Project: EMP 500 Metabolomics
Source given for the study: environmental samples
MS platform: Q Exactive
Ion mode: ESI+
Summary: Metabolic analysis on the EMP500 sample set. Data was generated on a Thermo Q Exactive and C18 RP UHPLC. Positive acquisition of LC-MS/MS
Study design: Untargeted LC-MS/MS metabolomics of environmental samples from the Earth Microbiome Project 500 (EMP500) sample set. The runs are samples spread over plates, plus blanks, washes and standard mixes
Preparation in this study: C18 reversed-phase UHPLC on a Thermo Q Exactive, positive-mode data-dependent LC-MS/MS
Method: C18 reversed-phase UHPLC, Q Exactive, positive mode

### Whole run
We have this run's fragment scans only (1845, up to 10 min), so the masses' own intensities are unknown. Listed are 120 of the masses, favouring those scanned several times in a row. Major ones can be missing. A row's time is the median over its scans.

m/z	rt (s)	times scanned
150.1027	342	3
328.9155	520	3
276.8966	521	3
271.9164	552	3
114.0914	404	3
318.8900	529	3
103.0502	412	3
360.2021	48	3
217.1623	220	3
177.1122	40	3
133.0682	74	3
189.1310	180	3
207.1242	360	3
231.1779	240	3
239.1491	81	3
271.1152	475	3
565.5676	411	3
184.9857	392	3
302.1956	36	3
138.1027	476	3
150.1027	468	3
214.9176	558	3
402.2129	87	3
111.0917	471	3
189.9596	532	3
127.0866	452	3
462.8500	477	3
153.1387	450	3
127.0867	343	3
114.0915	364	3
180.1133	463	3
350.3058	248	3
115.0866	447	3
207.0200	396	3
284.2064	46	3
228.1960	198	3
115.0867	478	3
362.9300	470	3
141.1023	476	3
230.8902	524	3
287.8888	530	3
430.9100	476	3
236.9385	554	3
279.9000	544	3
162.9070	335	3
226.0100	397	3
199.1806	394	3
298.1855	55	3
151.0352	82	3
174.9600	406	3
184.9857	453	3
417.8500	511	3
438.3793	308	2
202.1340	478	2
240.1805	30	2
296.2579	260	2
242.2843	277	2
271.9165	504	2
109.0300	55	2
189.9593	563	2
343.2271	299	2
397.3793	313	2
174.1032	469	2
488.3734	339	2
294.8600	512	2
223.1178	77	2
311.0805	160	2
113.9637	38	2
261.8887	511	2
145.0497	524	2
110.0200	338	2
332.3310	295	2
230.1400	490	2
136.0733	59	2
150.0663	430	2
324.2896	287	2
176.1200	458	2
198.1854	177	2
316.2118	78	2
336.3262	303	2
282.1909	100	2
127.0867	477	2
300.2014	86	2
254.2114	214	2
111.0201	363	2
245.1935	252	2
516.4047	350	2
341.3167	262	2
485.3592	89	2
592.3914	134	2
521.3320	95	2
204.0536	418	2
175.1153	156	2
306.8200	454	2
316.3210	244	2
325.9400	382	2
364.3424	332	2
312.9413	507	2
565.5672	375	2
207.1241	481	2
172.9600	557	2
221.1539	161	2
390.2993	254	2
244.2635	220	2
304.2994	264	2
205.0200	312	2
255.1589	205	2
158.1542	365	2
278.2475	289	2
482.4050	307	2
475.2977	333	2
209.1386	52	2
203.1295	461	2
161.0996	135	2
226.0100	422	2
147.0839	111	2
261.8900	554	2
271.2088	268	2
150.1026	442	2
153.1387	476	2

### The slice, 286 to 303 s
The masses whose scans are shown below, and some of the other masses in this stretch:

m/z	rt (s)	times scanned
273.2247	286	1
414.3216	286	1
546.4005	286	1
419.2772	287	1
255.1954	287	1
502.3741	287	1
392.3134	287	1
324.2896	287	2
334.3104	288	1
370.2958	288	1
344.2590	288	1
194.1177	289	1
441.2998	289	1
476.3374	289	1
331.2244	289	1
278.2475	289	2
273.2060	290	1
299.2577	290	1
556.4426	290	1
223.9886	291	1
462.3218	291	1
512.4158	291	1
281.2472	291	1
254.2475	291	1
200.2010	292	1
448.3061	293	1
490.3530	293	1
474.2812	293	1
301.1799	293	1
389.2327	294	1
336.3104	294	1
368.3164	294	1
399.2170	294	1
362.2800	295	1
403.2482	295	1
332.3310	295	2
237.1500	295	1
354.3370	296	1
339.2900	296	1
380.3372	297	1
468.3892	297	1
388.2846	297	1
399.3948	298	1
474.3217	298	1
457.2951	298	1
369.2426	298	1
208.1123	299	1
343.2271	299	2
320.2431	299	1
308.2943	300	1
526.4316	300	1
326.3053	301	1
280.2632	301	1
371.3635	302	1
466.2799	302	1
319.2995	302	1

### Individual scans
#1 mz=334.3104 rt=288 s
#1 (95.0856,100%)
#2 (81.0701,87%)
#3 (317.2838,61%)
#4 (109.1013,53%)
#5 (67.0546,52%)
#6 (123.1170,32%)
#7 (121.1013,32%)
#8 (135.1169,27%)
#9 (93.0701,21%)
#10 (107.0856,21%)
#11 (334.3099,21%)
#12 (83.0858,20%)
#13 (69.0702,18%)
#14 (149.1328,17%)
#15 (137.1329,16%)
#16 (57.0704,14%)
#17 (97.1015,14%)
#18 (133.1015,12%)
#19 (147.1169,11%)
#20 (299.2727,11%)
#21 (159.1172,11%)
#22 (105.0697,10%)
Ion formula C22H40NO+; adduct and structure open. Likely class: Fatty Acyls.
Peaks:
- 334.3099 = C22H40NO+ precursor
- 317.2838 = C22H37O+
- 299.2727 = C22H35+
- 159.1172 = C12H15+
- 149.1328 = C11H17+
- 147.1169 = C11H15+
- 137.1329 = C10H17+
- 135.1169 = C10H15+
- 133.1015 = C10H13+
- 123.1170 = C9H15+
- 121.1013 = C9H13+
- 109.1013 = C8H13+
- 107.0856 = C8H11+
- 105.0697 = C8H9+
- 97.1015 = C7H13+
- 95.0856 = C7H11+
- 93.0701 = C7H9+
- 83.0858 = C6H11+
- 81.0701 = C6H9+
- 69.0702 = C5H9+
- 67.0546 = C5H7+
- 57.0704 = C4H9+

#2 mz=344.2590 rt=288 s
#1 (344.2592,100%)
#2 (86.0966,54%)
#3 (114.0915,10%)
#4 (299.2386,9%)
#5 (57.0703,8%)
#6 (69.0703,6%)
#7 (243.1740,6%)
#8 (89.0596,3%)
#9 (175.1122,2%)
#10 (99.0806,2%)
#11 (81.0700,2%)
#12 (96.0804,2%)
Ion formula C22H34NO2+; adduct and structure open.
Peaks:
- 344.2592 = C22H34NO2+ precursor
- 299.2386 = C21H31O+
- 243.1740 = C17H23O+
- 175.1122 = C12H15O+
- 114.0915 = C6H12NO+
- 86.0966 = C5H12N+
- 69.0703 = C5H9+
- 57.0703 = C4H9+

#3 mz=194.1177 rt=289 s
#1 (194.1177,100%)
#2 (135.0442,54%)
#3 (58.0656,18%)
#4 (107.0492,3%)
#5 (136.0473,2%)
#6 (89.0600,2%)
C11H16NO2+; most likely C11H16NO2 as [M]+. No structure assigned.
Structure candidates for C11H16NO2 [M]+, most likely first:
- (4-carboxyphenyl)methyl-trimethylazanium, C[N+](C)(C)Cc1ccc(C(=O)O)cc1: 0.57
- (3-carboxyphenyl)methyl-trimethylazanium, C[N+](C)(C)Cc1cccc(C(=O)O)c1: 0.06
- something else: 0.37
Peaks:
- 194.1177 = C11H16NO2+ precursor
- 135.0442 = C8H7O2+
- 107.0492 = C7H7O+
- 58.0656 = C3H8N+

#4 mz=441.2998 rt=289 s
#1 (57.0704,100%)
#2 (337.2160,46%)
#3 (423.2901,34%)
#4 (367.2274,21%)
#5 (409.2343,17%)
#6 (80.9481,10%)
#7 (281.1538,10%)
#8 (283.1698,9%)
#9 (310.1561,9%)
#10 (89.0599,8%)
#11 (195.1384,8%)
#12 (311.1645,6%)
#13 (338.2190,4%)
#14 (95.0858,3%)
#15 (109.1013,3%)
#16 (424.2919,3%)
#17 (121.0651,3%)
Best ion formula, uncertain: C28H41O4+.
Peaks:
- 423.2901 = C28H39O3+
- 367.2274 = C24H31O3+
- 337.2160 = C23H29O2+
- 311.1645 = C20H23O3+
- 283.1698 = C19H23O2+
- 281.1538 = C19H21O2+
- 195.1384 = C12H19O2+
- 57.0704 = C4H9+

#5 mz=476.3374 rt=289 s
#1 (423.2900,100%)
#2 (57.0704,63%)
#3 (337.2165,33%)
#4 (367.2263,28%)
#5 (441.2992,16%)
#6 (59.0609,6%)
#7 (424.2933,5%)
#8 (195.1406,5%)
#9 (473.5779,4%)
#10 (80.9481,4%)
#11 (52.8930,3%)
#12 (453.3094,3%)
Best ion formula, uncertain: C28H46NO5+.
Peaks:
- 441.2992 = C28H41O4+
- 423.2900 = C28H39O3+
- 57.0704 = C4H9+

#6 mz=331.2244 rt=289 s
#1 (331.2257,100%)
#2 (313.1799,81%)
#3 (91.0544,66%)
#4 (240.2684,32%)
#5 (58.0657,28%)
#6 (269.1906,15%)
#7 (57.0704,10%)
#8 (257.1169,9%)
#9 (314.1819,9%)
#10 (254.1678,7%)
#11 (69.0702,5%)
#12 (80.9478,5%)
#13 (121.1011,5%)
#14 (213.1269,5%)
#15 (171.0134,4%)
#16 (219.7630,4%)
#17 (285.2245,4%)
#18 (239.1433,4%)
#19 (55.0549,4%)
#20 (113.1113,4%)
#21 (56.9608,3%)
Ion formula C19H32NaO3+; adduct and structure open. Another ion of the same compound would help confirm this.

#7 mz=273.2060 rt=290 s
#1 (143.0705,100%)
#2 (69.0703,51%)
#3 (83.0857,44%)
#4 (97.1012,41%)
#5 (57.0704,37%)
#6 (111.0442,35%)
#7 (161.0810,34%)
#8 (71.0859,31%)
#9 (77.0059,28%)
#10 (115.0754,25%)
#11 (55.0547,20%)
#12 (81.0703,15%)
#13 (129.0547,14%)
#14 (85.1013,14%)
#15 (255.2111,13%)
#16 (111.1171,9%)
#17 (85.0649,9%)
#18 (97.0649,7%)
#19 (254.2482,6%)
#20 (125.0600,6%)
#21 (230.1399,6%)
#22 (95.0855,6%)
C15H29O4+; most likely C15H28O4 as [M+H]+. No structure assigned. Likely class: Fatty Acyls.
Peaks:
- 161.0810 = C7H13O4+
- 143.0705 = C7H11O3+
- 129.0547 = C6H9O3+
- 125.0600 = C7H9O2+
- 115.0754 = C6H11O2+
- 111.1171 = C8H15+
- 111.0442 = C6H7O2+
- 97.1012 = C7H13+
- 97.0649 = C6H9O+
- 95.0855 = C7H11+
- 85.1013 = C6H13+
- 85.0649 = C5H9O+
- 83.0857 = C6H11+
- 81.0703 = C6H9+
- 71.0859 = C5H11+
- 69.0703 = C5H9+
- 57.0704 = C4H9+
- 55.0547 = C4H7+

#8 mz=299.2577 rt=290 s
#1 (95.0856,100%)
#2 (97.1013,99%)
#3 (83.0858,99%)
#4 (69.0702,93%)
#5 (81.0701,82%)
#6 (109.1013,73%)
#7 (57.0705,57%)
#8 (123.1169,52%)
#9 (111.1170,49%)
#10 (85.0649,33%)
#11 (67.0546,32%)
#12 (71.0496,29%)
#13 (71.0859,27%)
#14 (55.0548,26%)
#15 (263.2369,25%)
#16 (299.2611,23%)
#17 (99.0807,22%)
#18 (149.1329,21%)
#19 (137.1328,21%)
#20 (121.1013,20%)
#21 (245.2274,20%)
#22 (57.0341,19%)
Ion formula C18H35O3+; adduct and structure open.
Peaks:
- 299.2611 = C18H35O3+ precursor
- 263.2369 = C18H31O+
- 245.2274 = C18H29+
- 149.1329 = C11H17+
- 137.1328 = C10H17+
- 123.1169 = C9H15+
- 121.1013 = C9H13+
- 111.1170 = C8H15+
- 109.1013 = C8H13+
- 99.0807 = C6H11O+
- 97.1013 = C7H13+
- 95.0856 = C7H11+
- 85.0649 = C5H9O+
- 83.0858 = C6H11+
- 81.0701 = C6H9+
- 71.0859 = C5H11+
- 71.0496 = C4H7O+
- 69.0702 = C5H9+
- 67.0546 = C5H7+
- 57.0705 = C4H9+
- 57.0341 = C3H5O+
- 55.0548 = C4H7+

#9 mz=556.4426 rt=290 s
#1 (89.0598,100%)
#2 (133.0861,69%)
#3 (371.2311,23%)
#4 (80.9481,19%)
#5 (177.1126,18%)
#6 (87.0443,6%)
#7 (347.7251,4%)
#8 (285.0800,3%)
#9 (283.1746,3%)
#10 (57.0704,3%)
[M+NH4]+ of C28H58O9; probably Octaethylene glycol monododecyl ether, CCCCCCCCCCCCOCCOCCOCCOCCOCCOCCOCCOCCO or a near isomer. Likely class: Organooxygen compounds.
Peaks:
- 177.1126 = C8H17O4+
- 133.0861 = C6H13O3+
- 89.0598 = C4H9O2+
- 87.0443 = C4H7O2+

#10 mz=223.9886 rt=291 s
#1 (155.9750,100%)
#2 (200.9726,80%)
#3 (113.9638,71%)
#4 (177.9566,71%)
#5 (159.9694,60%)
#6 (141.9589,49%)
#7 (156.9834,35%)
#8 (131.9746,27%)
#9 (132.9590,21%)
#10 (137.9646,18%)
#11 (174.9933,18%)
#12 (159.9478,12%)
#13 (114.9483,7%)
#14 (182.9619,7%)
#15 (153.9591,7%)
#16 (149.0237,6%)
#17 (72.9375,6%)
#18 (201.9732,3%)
Reads as inorganic or metal-containing ion.

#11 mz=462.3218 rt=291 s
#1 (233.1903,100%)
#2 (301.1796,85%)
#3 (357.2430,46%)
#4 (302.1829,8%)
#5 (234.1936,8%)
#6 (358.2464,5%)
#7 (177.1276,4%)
Best ion formula, uncertain: C27H44NO5+.
Peaks:
- 357.2430 = C23H33O3+
- 301.1796 = C19H25O3+
- 233.1903 = C16H25O+
- 177.1276 = C12H17O+

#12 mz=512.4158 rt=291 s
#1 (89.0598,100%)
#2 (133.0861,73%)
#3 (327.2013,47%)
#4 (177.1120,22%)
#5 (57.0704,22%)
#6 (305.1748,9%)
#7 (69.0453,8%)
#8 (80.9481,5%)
C26H58NO8+; most likely C26H54O8 as [M+NH4]+. No structure assigned. Likely class: Organooxygen compounds.
Peaks:
- 327.2013 = C14H31O8+
- 177.1120 = C8H17O4+
- 133.0861 = C6H13O3+
- 89.0598 = C4H9O2+
- 57.0704 = C4H9+

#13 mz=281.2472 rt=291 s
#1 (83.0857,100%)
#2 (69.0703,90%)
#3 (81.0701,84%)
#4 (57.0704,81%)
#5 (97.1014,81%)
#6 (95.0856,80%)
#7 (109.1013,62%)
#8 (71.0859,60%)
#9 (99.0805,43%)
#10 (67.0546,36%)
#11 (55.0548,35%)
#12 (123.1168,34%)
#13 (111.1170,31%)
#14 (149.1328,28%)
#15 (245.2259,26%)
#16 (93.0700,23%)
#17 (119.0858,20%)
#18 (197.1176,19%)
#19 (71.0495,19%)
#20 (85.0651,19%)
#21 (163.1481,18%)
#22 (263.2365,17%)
Ion formula C18H33O2+; adduct and structure open. Likely class: Fatty Acyls.
Peaks:
- 263.2365 = C18H31O+
- 245.2259 = C18H29+
- 163.1481 = C12H19+
- 149.1328 = C11H17+
- 123.1168 = C9H15+
- 119.0858 = C9H11+
- 111.1170 = C8H15+
- 109.1013 = C8H13+
- 99.0805 = C6H11O+
- 97.1014 = C7H13+
- 95.0856 = C7H11+
- 93.0700 = C7H9+
- 85.0651 = C5H9O+
- 83.0857 = C6H11+
- 81.0701 = C6H9+
- 71.0859 = C5H11+
- 71.0495 = C4H7O+
- 69.0703 = C5H9+
- 67.0546 = C5H7+
- 57.0704 = C4H9+
- 55.0548 = C4H7+

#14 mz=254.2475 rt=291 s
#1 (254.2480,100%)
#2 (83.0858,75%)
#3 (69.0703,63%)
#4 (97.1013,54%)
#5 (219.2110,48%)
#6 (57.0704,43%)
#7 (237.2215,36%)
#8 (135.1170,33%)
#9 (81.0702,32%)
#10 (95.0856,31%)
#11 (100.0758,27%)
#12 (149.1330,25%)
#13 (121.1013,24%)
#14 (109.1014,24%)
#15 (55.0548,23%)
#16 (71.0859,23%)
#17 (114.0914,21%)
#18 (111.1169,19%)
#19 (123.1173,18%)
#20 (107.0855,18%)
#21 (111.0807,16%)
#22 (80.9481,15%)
C16H32NO+; most likely C16H31NO as [M+H]+. No structure assigned. Likely class: Fatty Acyls.
Peaks:
- 254.2480 = C16H32NO+ precursor
- 237.2215 = C16H29O+
- 219.2110 = C16H27+
- 135.1170 = C10H15+
- 123.1173 = C9H15+
- 121.1013 = C9H13+
- 114.0914 = C6H12NO+
- 111.1169 = C8H15+
- 111.0807 = C7H11O+
- 109.1014 = C8H13+
- 107.0855 = C8H11+
- 100.0758 = C5H10NO+
- 97.1013 = C7H13+
- 95.0856 = C7H11+
- 83.0858 = C6H11+
- 81.0702 = C6H9+
- 71.0859 = C5H11+
- 69.0703 = C5H9+
- 57.0704 = C4H9+
- 55.0548 = C4H7+

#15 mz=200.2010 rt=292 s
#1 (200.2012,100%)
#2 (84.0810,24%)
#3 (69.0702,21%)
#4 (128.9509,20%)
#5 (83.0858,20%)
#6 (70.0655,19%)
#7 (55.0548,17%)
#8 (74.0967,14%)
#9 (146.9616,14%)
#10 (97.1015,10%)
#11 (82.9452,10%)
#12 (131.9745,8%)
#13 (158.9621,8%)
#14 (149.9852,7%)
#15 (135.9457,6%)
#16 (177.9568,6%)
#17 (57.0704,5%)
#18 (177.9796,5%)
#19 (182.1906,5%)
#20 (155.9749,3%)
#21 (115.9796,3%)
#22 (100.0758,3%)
C12H26NO+; most likely C12H25NO as [M+H]+. No structure assigned.
Peaks:
- 200.2012 = C12H26NO+ precursor
- 182.1906 = C12H24N+
- 100.0758 = C5H10NO+
- 97.1015 = C7H13+
- 84.0810 = C5H10N+
- 83.0858 = C6H11+
- 74.0967 = C4H12N+
- 70.0655 = C4H8N+
- 69.0702 = C5H9+
- 57.0704 = C4H9+
- 55.0548 = C4H7+

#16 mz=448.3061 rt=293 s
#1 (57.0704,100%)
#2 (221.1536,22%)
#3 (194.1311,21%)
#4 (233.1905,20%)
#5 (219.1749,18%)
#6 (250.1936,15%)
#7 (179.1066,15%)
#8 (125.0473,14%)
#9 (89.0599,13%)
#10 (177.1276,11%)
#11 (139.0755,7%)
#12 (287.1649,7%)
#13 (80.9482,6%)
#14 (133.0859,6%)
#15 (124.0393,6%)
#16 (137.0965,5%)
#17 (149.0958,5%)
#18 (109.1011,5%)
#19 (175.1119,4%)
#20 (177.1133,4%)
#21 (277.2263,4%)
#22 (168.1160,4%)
Best ion formula, uncertain: C26H42NO5+.
Structure candidates for C26H38O5 [M+NH4]+, most likely first:
- CC(C)(C)OCCOCCOc1cccc(OCCOc2ccc(C(C)(C)C)cc2)c1: 0.14
- something else: 0.86
Peaks:
- 287.1649 = C18H23O3+
- 250.1936 = C16H26O2+•
- 233.1905 = C16H25O+
- 221.1536 = C14H21O2+
- 219.1749 = C15H23O+
- 194.1311 = C12H18O2+•
- 179.1066 = C11H15O2+
- 177.1276 = C12H17O+
- 175.1119 = C12H15O+
- 149.0958 = C10H13O+
- 139.0755 = C8H11O2+
- 137.0965 = C9H13O+
- 125.0473 = C6H7NO2+•
- 124.0393 = C6H6NO2+
- 109.1011 = C8H13+
- 57.0704 = C4H9+

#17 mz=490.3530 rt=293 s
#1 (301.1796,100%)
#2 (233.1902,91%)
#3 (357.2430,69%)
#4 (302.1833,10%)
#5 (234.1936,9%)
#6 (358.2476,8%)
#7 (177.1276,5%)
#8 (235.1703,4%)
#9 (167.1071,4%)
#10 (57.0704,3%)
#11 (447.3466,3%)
Best ion formula, uncertain: C29H48NO5+. This scan alone may not settle the call.
Peaks:
- 357.2430 = C23H33O3+
- 301.1796 = C19H25O3+
- 235.1703 = C15H23O2+
- 233.1902 = C16H25O+
- 177.1276 = C12H17O+

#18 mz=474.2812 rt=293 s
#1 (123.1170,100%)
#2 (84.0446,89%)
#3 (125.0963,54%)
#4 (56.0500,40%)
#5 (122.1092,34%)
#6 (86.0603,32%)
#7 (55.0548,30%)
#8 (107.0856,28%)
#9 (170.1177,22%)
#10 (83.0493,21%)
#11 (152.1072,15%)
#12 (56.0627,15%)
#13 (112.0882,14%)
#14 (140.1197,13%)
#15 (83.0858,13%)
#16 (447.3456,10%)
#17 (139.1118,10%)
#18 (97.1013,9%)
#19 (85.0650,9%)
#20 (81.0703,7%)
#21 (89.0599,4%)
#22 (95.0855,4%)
C22H40N3O8+; most likely C22H36N2O8 as [M+NH4]+. No structure assigned. Another ion of the same compound would help confirm this.
Peaks:
- 170.1177 = C9H16NO2+
- 152.1072 = C9H14NO+
- 139.1118 = C9H15O+
- 125.0963 = C8H13O+
- 123.1170 = C9H15+
- 107.0856 = C8H11+
- 97.1013 = C7H13+
- 95.0855 = C7H11+
- 89.0599 = C4H9O2+
- 86.0603 = C4H8NO+
- 85.0650 = C5H9O+
- 84.0446 = C4H6NO+
- 83.0858 = C6H11+
- 83.0493 = C5H7O+
- 81.0703 = C6H9+
- 56.0500 = C3H6N+
- 55.0548 = C4H7+

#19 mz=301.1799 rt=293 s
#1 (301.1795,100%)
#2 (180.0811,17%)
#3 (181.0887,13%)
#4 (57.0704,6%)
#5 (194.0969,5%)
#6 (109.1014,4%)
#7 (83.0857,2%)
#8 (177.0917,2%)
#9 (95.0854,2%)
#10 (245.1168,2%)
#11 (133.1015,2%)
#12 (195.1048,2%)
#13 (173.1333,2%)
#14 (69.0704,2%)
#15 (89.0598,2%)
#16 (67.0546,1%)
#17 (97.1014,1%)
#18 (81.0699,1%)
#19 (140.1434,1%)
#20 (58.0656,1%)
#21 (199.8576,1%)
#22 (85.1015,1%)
Ion formula C19H25O3+; adduct and structure open. This scan alone may not settle the call.

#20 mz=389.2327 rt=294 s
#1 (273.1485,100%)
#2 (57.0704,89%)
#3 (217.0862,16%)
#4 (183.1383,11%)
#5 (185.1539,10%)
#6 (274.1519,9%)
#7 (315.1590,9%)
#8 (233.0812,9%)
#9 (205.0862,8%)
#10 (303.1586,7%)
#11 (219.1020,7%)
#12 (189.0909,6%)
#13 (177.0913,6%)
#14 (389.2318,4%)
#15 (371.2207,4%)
Ion formula C23H33O5+; adduct and structure open.
Peaks:
- 389.2318 = C23H33O5+ precursor
- 315.1590 = C19H23O4+
- 303.1586 = C18H23O4+
- 273.1485 = C17H21O3+
- 233.0812 = C13H13O4+
- 219.1020 = C13H15O3+
- 217.0862 = C13H13O3+
- 205.0862 = C12H13O3+
- 189.0909 = C12H13O2+
- 185.1539 = C11H21O2+
- 183.1383 = C11H19O2+
- 177.0913 = C11H13O2+
- 57.0704 = C4H9+

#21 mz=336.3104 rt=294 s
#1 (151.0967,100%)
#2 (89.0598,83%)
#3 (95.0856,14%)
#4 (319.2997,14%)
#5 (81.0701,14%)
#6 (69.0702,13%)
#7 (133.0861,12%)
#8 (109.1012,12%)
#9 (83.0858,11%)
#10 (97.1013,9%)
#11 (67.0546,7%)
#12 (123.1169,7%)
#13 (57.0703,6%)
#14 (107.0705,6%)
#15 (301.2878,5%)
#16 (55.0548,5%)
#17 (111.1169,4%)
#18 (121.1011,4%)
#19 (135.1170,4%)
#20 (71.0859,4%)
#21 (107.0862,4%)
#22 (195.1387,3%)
[M+NH4]+ of C18H38O4; probably Triethylene Glycol Monododecyl Ether, CCCCCCCCCCCCOCCOCCOCCO or a near isomer. Likely class: Organooxygen compounds.
Structure candidates for C18H38O4 [M+NH4]+, most likely first:
- Triethylene Glycol Monododecyl Ether, CCCCCCCCCCCCOCCOCCOCCO: 0.50
- something else: 0.50
Peaks:
- 151.0967 = C6H15O4+
- 135.1170 = C10H15+
- 123.1169 = C9H15+
- 121.1011 = C9H13+
- 111.1169 = C8H15+
- 109.1012 = C8H13+
- 107.0705 = C4H11O3+
- 97.1013 = C7H13+
- 95.0856 = C7H11+
- 83.0858 = C6H11+
- 81.0701 = C6H9+
- 71.0859 = C5H11+
- 69.0702 = C5H9+
- 67.0546 = C5H7+
- 57.0703 = C4H9+
- 55.0548 = C4H7+

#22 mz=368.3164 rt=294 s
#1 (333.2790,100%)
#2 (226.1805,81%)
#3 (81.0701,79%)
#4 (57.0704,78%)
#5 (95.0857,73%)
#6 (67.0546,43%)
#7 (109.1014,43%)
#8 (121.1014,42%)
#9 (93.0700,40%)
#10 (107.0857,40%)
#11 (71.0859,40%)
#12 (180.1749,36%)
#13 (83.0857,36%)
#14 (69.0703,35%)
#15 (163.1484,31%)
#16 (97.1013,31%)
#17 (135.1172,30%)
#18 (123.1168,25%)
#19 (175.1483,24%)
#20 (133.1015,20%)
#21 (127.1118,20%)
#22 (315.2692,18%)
C22H42NO3+; most likely C22H41NO3 as [M+H]+. No structure assigned.
Peaks:
- 333.2790 = C22H37O2+
- 315.2692 = C22H35O+
- 226.1805 = C13H24NO2+
- 180.1749 = C12H22N+
- 175.1483 = C13H19+
- 163.1484 = C12H19+
- 135.1172 = C10H15+
- 133.1015 = C10H13+
- 127.1118 = C8H15O+
- 123.1168 = C9H15+
- 121.1014 = C9H13+
- 109.1014 = C8H13+
- 107.0857 = C8H11+
- 97.1013 = C7H13+
- 95.0857 = C7H11+
- 93.0700 = C7H9+
- 83.0857 = C6H11+
- 81.0701 = C6H9+
- 71.0859 = C5H11+
- 69.0703 = C5H9+
- 67.0546 = C5H7+
- 57.0704 = C4H9+

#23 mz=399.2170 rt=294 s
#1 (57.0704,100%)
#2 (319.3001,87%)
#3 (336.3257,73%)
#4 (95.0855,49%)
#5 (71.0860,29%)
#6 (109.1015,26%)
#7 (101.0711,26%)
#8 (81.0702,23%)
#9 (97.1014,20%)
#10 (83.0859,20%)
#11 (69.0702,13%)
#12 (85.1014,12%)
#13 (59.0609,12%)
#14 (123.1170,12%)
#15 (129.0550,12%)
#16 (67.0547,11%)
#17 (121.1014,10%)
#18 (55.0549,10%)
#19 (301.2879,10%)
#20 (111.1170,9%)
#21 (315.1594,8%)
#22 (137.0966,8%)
Best ion formula, uncertain: C24H31O5+.
Peaks:
- 315.1594 = C19H23O4+
- 137.0966 = C9H13O+
- 129.0550 = C6H9O3+
- 123.1170 = C9H15+
- 121.1014 = C9H13+
- 111.1170 = C8H15+
- 109.1015 = C8H13+
- 97.1014 = C7H13+
- 95.0855 = C7H11+
- 85.1014 = C6H13+
- 83.0859 = C6H11+
- 81.0702 = C6H9+
- 71.0860 = C5H11+
- 69.0702 = C5H9+
- 67.0547 = C5H7+
- 57.0704 = C4H9+
- 55.0549 = C4H7+

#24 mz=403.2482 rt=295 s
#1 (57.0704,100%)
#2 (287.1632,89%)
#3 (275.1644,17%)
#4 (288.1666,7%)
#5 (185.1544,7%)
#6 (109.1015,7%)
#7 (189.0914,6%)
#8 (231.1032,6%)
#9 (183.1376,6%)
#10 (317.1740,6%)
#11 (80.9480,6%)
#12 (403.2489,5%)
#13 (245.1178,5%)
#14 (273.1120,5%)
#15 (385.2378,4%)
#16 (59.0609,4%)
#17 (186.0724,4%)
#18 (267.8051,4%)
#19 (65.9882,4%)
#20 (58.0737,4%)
Ion formula C24H35O5+; adduct and structure open.
Peaks:
- 403.2489 = C24H35O5+ precursor
- 385.2378 = C24H33O4+
- 317.1740 = C19H25O4+
- 287.1632 = C18H23O3+
- 275.1644 = C17H23O3+
- 273.1120 = C16H17O4+
- 245.1178 = C15H17O3+
- 189.0914 = C12H13O2+
- 185.1544 = C11H21O2+
- 183.1376 = C11H19O2+
- 109.1015 = C8H13+
- 57.0704 = C4H9+

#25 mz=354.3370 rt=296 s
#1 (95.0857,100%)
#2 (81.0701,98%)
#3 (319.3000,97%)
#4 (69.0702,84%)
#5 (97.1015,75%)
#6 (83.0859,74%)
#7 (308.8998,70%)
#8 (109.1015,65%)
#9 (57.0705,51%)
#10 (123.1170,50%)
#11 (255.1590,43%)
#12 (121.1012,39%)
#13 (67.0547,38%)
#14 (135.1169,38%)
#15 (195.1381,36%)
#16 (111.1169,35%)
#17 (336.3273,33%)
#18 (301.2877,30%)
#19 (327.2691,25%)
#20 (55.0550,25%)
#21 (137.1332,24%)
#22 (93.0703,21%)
Ion formula C22H44NO2+; adduct and structure open.
Peaks:
- 336.3273 = C22H42NO+
- 319.3000 = C22H39O+
- 137.1332 = C10H17+
- 135.1169 = C10H15+
- 123.1170 = C9H15+
- 121.1012 = C9H13+
- 111.1169 = C8H15+
- 109.1015 = C8H13+
- 97.1015 = C7H13+
- 95.0857 = C7H11+
- 93.0703 = C7H9+
- 83.0859 = C6H11+
- 81.0701 = C6H9+
- 69.0702 = C5H9+
- 67.0547 = C5H7+
- 57.0705 = C4H9+
- 55.0550 = C4H7+

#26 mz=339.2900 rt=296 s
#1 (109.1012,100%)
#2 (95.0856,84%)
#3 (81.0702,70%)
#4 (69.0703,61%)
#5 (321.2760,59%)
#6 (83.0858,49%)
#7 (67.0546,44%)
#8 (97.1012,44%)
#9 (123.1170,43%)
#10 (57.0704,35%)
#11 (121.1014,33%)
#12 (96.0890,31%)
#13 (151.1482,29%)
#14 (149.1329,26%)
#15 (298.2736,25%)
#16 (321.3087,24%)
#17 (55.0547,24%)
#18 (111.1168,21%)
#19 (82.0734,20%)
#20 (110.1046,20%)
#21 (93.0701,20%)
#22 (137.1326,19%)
Ion formula C21H39O3+; adduct and structure open.
Peaks:
- 151.1482 = C11H19+
- 149.1329 = C11H17+
- 137.1326 = C10H17+
- 123.1170 = C9H15+
- 121.1014 = C9H13+
- 111.1168 = C8H15+
- 109.1012 = C8H13+
- 97.1012 = C7H13+
- 95.0856 = C7H11+
- 93.0701 = C7H9+
- 83.0858 = C6H11+
- 81.0702 = C6H9+
- 69.0703 = C5H9+
- 67.0546 = C5H7+
- 57.0704 = C4H9+
- 55.0547 = C4H7+

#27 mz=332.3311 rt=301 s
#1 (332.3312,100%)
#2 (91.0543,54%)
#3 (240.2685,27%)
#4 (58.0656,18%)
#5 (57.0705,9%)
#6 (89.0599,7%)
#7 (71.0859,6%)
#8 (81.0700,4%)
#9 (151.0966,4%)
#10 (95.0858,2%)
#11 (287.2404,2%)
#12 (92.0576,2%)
Benzyl-dimethyl-tetradecylammonium, CCCCCCCCCCCCCC[N+](C)(C)Cc1ccccc1 or a close isomer (C23H42N, [M]+). Likely class: Benzene and substituted derivatives.
Peaks:
- 332.3312 = C23H42N+ precursor
- 240.2685 = C16H34N+
- 91.0543 = C7H7+
- 81.0700 = C6H9+
- 71.0859 = C5H11+
- 58.0656 = C3H8N+
- 57.0705 = C4H9+

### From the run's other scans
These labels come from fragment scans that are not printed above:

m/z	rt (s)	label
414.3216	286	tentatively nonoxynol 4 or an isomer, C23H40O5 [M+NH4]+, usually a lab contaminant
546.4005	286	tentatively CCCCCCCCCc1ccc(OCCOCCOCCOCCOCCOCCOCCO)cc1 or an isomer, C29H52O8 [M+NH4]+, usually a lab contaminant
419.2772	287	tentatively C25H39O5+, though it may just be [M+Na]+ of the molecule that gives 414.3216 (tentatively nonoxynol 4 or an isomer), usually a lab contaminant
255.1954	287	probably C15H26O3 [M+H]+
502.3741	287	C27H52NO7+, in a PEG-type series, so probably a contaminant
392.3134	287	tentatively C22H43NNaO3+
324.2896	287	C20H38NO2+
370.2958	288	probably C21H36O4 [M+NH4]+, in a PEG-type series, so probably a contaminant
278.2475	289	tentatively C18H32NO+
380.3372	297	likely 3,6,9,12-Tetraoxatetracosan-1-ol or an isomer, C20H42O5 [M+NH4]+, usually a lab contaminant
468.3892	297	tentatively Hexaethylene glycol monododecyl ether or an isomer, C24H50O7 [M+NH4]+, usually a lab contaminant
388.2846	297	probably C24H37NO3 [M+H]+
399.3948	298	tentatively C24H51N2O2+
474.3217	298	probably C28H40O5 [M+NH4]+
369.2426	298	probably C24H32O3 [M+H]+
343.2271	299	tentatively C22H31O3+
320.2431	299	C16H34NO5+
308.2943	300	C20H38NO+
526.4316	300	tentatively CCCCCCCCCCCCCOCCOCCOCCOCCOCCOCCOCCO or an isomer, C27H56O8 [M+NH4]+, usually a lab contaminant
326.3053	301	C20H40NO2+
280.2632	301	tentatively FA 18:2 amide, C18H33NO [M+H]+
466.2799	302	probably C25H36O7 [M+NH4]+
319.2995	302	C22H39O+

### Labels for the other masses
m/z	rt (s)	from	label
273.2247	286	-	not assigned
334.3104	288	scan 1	C22H40NO+
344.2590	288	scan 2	C22H34NO2+
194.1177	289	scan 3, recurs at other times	probably C11H16NO2 [M]+ (perhaps background, or a peak's tail)
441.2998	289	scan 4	tentatively C28H41O4+
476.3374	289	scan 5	tentatively C28H46NO5+
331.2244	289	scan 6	probably C19H32NaO3+
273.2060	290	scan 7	probably C15H28O4 [M+H]+
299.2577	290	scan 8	C18H35O3+
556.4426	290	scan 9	likely Octaethylene glycol monododecyl ether or an isomer, C28H58O9 [M+NH4]+, usually a lab contaminant
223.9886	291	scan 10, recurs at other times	probably an inorganic or metal-containing ion (perhaps background, or a peak's tail)
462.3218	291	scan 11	tentatively C27H44NO5+
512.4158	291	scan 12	probably C26H54O8 [M+NH4]+
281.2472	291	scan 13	C18H33O2+
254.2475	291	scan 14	probably C16H31NO [M+H]+
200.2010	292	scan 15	probably C12H25NO [M+H]+
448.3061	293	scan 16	tentatively C26H42NO5+
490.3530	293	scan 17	tentatively C29H48NO5+
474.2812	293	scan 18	probably C22H36N2O8 [M+NH4]+
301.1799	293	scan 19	probably C19H25O3+
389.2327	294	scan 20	C23H33O5+
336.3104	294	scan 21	likely Triethylene Glycol Monododecyl Ether or an isomer, C18H38O4 [M+NH4]+, usually a lab contaminant
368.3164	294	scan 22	probably C22H41NO3 [M+H]+
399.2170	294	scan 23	tentatively C24H31O5+
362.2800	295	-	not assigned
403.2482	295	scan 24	C24H35O5+
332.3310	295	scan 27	Benzyl-dimethyl-tetradecylammonium or an isomer, C23H42N [M]+, usually a lab contaminant
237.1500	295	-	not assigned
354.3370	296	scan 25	C22H44NO2+
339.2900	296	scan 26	C21H39O3+
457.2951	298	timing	probably [M+H]+ of the molecule that gives 474.3217 (C28H40O5)
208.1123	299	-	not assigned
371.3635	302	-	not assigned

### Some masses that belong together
- At 298 s, 2 masses probably come from one molecule, C28H40O5: 474.3217 [M+NH4]+ and 457.2951 [M+H]+.